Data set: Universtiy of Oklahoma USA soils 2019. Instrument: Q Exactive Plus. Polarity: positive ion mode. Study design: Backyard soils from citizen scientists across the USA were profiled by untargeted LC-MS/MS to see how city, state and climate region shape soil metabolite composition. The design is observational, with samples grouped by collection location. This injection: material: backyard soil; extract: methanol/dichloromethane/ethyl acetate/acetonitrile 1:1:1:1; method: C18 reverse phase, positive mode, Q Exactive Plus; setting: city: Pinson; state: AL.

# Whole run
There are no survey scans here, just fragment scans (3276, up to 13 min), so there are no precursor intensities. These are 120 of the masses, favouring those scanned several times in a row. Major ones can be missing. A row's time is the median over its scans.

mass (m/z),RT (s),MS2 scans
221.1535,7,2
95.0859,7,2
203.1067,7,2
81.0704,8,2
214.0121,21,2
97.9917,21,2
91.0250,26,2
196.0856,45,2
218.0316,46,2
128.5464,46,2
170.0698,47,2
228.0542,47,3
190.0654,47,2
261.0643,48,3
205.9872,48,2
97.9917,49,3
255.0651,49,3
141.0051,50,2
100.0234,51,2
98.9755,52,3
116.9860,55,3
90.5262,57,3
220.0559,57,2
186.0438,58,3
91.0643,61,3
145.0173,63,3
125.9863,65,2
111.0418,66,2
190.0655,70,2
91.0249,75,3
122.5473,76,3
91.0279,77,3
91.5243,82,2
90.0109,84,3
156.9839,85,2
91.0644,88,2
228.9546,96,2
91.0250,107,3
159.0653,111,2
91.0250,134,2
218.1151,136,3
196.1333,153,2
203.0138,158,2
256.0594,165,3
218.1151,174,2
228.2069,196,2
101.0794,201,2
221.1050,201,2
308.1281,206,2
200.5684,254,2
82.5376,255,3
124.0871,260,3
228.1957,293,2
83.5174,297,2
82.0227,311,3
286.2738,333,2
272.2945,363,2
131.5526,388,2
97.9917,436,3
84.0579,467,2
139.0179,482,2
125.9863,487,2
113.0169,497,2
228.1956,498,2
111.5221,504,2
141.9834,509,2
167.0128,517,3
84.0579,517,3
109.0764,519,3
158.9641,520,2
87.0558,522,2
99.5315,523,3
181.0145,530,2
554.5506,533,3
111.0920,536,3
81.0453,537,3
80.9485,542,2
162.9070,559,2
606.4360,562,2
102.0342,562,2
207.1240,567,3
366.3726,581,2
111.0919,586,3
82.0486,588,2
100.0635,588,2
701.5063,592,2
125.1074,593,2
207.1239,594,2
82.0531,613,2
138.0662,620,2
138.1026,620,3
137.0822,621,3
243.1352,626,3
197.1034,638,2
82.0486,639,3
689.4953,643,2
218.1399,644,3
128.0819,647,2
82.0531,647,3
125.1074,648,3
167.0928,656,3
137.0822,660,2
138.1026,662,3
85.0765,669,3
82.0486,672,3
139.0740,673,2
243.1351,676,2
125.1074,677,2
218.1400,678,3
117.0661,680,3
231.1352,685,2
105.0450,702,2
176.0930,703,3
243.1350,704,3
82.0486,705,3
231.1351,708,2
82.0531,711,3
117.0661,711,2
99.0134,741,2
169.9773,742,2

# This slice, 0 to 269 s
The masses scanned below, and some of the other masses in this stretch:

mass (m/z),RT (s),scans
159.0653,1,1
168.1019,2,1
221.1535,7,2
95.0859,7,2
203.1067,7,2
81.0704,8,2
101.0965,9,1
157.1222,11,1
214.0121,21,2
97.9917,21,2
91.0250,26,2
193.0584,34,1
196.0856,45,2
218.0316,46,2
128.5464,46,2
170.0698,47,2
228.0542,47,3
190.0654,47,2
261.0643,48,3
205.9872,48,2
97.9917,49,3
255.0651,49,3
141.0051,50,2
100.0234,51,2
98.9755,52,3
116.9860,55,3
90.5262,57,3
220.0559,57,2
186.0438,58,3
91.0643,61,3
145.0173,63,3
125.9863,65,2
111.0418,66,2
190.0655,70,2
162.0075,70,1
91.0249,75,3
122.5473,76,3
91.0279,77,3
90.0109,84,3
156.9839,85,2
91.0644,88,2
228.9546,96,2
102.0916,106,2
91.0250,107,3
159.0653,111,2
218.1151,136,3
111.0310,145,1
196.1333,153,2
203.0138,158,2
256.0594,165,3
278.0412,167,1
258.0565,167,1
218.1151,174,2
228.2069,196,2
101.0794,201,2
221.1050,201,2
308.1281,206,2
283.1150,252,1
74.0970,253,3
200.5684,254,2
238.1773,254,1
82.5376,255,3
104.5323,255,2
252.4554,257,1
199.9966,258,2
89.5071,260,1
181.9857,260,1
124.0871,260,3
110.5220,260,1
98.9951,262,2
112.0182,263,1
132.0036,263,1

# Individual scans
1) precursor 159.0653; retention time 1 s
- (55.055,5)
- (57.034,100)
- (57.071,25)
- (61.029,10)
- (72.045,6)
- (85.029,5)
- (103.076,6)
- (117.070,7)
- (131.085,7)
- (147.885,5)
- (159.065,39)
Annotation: The ion is C7H11O4+.
Annotated peaks: 55.055 C4H7+ (loss of C3H4O4) | 57.034 C3H5O+ (loss of C4H6O3) | 57.071 C4H9+ (loss of C3H2O4) | 61.029 C2H5O2+ (loss of C5H6O2) | 85.029 C4H5O2+ (loss of C3H6O2) | 103.076 C5H11O2+ (loss of C2O2) | 159.065 C7H11O4+ (precursor)
Structure candidates, most likely first: 2-acetyloxyprop-1-enyl acetate, CC(=O)OC=C(C)OC(C)=O as [M+H]+, p=0.06 | Glyceryl diacetate, CC(=O)OCC(CO)OC(C)=O as [M+H-H2O]+, p=0.05 | [(E)-3-acetyloxyprop-2-enyl] acetate, CC(=O)OC=CCOC(C)=O as [M+H]+, p=0.04 | something else, p=0.85

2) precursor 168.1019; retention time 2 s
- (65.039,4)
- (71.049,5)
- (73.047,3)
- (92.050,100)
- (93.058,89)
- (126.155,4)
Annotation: Likely formula C9H13NO2 ([M+H]+, ion C9H14NO2+).
Annotated peaks: 71.049 C4H7O+ (loss of C5H7NO) | 92.050 C6H6N+ (loss of C3H8O2) | 93.058 C6H7N+•

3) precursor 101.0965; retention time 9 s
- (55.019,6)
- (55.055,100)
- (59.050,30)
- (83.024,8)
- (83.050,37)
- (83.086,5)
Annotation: Likely formula C6H12O ([M+H]+, ion C6H13O+).
Annotated peaks: 55.055 C4H7+ (loss of C2H6O) | 59.050 C3H7O+ (loss of C3H6) | 83.086 C6H11+ (loss of H2O)
Structure candidates for C6H12O [M+H]+, most likely first: 3-Hexen-1-ol, CCC=CCCO, p=0.27 | 1-hexen-3-ol, C=CC(O)CCC, p=0.07 | Methyl isobutyl ketone, CC(=O)CC(C)C, p=0.06 | 3-Methyl-1-penten-3-ol, C=CC(C)(O)CC, p=0.05 | something else, p=0.55

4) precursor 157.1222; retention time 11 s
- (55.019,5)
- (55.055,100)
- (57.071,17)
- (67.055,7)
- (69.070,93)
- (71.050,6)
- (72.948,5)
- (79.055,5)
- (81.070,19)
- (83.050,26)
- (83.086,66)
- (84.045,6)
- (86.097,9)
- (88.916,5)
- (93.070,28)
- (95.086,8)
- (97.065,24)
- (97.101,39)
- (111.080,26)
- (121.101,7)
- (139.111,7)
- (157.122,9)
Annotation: Likely formula C9H16O2 ([M+H]+, ion C9H17O2+). Class: Lactones.
Annotated peaks: 55.019 C3H3O+ (loss of C6H14O) | 55.055 C4H7+ (loss of C5H10O2) | 57.071 C4H9+ (loss of C5H8O2) | 67.055 C5H7+ (loss of C4H10O2) | 69.070 C5H9+ (loss of C4H8O2) | 71.050 C4H7O+ (loss of C5H10O) | 79.055 C6H7+ | 81.070 C6H9+ (loss of C3H8O2) | 83.050 C5H7O+ (loss of C4H10O) | 83.086 C6H11+ (loss of C3H6O2) | 93.070 C7H9+ | 95.086 C7H11+ (loss of C2H6O2) | 97.065 C6H9O+ (loss of C3H8O) | 97.101 C7H13+ (loss of C2H4O2) | 111.080 C7H11O+ (loss of C2H6O) | 121.101 C9H13+ (loss of 2 H2O) | 139.111 C9H15O+ (loss of H2O) | 157.122 C9H17O2+ (precursor)
Structure candidates for C9H16O2 [M+H]+, most likely first: Hept-trans-2-en-1-yl acetate, CCCCC=CCOC(C)=O, p=0.07 | hex-2-en-1-yl propanoate, CCCC=CCOC(=O)CC, p=0.06 | Delta-nonalactone, CCCCC1CCCC(=O)O1, p=0.04 | Allyl hexanoate, C=CCOC(=O)CCCCC, p=0.03 | something else, p=0.80

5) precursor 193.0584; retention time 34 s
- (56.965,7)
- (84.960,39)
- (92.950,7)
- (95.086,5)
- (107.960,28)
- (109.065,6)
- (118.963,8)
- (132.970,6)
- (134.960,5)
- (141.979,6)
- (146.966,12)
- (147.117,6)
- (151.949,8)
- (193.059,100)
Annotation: No confident formula. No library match.

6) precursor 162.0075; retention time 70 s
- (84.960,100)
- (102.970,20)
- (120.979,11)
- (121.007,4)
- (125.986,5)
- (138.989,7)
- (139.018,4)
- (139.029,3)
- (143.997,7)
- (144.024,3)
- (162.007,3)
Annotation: Likely inorganic or metal-containing ion.

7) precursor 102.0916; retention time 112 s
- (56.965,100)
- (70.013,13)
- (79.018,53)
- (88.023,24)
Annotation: Tentative composition C5H12NO+. The call may need more than this one scan. Some main peaks are unassigned, so the spectrum may be mixed.

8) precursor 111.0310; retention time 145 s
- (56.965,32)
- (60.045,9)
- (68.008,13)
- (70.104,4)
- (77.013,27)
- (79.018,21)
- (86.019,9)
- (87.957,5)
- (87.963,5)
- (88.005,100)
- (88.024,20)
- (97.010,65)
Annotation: Low-mass fragments fit 79.018 C5H3O+, 60.045 C2H6NO+. No confident formula. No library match.

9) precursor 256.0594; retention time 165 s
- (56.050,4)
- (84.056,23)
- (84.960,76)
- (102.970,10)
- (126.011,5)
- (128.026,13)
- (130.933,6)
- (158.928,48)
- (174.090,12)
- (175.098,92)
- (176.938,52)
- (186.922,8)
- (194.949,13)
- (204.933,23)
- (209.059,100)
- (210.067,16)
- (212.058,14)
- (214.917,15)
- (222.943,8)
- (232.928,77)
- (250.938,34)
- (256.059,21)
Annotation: The ion is C9H11ClN5O2+. Some main peaks are unassigned, so the spectrum may be mixed.

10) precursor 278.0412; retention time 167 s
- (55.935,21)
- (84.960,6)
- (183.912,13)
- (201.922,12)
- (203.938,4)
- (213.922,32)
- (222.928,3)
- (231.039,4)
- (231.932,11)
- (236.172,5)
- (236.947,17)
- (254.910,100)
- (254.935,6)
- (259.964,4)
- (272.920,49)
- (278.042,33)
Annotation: The ion is C9H10ClN5NaO2+. This ion alone may not settle the call. Some main peaks are unassigned, so the spectrum may be mixed.

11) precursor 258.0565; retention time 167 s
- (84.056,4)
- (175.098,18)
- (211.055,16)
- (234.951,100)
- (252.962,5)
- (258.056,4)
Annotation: Tentative composition C9H11ClN5O2+. What was isolated is the M+2 isotope of that ion.

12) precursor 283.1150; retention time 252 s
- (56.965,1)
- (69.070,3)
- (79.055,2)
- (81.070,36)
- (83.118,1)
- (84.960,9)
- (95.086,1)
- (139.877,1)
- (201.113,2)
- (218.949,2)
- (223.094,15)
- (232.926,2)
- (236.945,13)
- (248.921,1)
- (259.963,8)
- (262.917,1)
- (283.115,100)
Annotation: Likely formula C12H20O6 ([M+Na]+, ion C12H20NaO6+). Class: Carboxylic acids and derivatives.
Annotated peaks: 69.070 C5H9+ | 79.055 C6H7+ | 81.070 C6H9+ | 201.113 C10H17O4+ (loss of C2H3NaO2) | 223.094 C10H16NaO4+ (loss of C2H4O2) | 283.115 C12H20NaO6+ (precursor)
Structure candidates for C12H20O6 [M+Na]+, most likely first: 2,2-bis(acetyloxymethyl)butyl acetate, CCC(COC(C)=O)(COC(C)=O)COC(C)=O, p=0.32 | 4,6-diacetyloxyhexyl acetate, CC(=O)OCCCC(CCOC(C)=O)OC(C)=O, p=0.12 | [(2S,3R,4S)-3,4-diacetyloxy-2-methylpentyl] acetate, CC(=O)OCC(C)C(OC(C)=O)C(C)OC(C)=O, p=0.04 | something else, p=0.52

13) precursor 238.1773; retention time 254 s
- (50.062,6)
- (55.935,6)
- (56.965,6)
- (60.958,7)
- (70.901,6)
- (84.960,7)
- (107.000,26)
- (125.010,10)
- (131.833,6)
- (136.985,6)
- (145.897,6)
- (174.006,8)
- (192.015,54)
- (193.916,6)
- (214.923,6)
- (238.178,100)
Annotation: The ion is C12H25NNaO2+. This ion alone may not settle the call.

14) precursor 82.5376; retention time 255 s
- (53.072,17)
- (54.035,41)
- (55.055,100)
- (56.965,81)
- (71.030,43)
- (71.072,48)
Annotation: No confident formula. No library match.

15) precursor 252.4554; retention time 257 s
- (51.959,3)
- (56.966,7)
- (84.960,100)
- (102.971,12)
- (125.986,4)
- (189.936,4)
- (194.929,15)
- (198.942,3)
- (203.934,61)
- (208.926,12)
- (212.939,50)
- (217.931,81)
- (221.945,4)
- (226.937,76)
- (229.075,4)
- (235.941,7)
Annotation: Likely inorganic or metal-containing ion.

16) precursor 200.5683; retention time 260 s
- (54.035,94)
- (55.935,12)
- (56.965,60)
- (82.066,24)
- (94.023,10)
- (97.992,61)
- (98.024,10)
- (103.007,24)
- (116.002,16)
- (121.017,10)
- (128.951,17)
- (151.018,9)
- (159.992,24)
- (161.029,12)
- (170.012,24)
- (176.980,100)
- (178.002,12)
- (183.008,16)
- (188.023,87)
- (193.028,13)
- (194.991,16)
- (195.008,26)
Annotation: No confident formula. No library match.

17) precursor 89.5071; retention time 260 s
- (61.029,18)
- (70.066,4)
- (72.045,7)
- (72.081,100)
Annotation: No confident formula. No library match.

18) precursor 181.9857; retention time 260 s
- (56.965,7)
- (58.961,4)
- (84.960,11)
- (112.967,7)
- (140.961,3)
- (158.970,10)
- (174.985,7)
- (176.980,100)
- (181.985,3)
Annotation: Likely inorganic or metal-containing ion.

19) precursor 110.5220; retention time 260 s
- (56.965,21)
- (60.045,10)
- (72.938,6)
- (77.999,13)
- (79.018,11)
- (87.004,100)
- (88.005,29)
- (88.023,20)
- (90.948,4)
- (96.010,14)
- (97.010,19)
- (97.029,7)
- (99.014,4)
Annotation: No confident formula. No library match.

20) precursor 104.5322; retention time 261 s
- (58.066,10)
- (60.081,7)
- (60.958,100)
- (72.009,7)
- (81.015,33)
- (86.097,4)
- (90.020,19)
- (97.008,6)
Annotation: No confident formula. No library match.

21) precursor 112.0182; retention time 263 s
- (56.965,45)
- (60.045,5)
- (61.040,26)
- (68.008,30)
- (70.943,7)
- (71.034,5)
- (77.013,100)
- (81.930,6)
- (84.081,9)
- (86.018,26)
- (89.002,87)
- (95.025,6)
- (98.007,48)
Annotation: Low-mass fragments fit 60.045 C2H6NO+. No confident formula. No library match.

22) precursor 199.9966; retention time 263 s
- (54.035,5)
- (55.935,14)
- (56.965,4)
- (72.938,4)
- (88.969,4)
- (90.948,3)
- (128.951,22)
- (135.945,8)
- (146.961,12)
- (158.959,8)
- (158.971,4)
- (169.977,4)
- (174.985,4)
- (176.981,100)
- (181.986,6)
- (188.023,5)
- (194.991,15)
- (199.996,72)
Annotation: Likely inorganic or metal-containing ion.

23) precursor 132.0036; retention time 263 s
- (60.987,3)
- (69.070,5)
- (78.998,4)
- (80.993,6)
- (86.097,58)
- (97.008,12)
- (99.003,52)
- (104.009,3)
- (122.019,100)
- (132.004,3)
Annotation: Reads as magnesium adduct ion (MgC4H5O2Na+).

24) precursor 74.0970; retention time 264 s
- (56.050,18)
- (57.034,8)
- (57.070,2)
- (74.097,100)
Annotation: Tentative composition C4H12N+.

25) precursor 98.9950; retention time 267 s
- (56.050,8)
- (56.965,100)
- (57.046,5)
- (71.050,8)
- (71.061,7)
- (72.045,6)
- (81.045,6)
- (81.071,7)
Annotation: Likely inorganic or metal-containing ion. A better scan would help confirm this.

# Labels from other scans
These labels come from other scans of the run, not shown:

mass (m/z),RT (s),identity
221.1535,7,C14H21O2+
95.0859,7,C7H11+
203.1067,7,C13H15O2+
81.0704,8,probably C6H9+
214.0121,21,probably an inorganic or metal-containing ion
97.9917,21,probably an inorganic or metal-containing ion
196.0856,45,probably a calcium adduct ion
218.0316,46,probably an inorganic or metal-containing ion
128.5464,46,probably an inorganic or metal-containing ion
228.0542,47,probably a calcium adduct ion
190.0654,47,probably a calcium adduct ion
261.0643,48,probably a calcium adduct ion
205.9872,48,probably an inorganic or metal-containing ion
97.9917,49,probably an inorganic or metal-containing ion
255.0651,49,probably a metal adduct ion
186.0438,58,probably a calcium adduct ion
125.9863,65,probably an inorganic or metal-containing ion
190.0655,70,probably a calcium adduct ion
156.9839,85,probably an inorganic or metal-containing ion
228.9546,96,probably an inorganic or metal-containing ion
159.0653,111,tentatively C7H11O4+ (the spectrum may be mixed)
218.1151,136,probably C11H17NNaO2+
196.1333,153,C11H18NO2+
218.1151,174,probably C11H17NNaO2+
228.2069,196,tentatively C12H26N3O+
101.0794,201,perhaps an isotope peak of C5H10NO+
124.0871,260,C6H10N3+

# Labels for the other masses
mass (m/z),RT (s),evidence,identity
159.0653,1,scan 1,C7H11O4+
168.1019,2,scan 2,probably C9H13NO2 [M+H]+
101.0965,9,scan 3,probably C6H12O [M+H]+
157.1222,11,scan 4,probably C9H16O2 [M+H]+
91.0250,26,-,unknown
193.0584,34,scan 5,unknown
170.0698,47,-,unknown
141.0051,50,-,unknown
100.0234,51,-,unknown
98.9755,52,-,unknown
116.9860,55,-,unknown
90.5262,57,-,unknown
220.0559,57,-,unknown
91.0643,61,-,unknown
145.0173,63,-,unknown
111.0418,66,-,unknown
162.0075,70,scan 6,probably an inorganic or metal-containing ion
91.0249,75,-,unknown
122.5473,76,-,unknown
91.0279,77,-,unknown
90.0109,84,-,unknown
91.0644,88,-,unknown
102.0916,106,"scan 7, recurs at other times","tentatively C5H12NO+ (the spectrum may be mixed) (perhaps background, or a peak's tail)"
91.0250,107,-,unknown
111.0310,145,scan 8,unknown
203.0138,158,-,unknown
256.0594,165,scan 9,probably C9H11ClN5O2+ (the spectrum may be mixed)
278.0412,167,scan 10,probably C9H10ClN5NaO2+ (the spectrum may be mixed)
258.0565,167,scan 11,perhaps an isotope peak of C9H11ClN5O2+
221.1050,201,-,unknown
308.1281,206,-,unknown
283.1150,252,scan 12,probably C12H20O6 [M+Na]+
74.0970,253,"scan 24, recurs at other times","tentatively C4H12N+ (perhaps background, or a peak's tail)"
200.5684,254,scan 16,unknown
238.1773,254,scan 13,probably C12H25NNaO2+
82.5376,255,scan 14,unknown
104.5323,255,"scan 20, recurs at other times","unknown (perhaps background, or a peak's tail)"
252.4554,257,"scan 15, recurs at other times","probably an inorganic or metal-containing ion (perhaps background, or a peak's tail)"
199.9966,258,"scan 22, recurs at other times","probably an inorganic or metal-containing ion (perhaps background, or a peak's tail)"
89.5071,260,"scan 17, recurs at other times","unknown (perhaps background, or a peak's tail)"
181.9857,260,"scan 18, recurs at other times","probably an inorganic or metal-containing ion (perhaps background, or a peak's tail)"
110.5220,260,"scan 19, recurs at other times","unknown (perhaps background, or a peak's tail)"
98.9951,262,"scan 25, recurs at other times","probably an inorganic or metal-containing ion (perhaps background, or a peak's tail)"
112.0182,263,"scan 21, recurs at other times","unknown (perhaps background, or a peak's tail)"
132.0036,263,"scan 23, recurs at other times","probably a magnesium adduct ion (perhaps background, or a peak's tail)"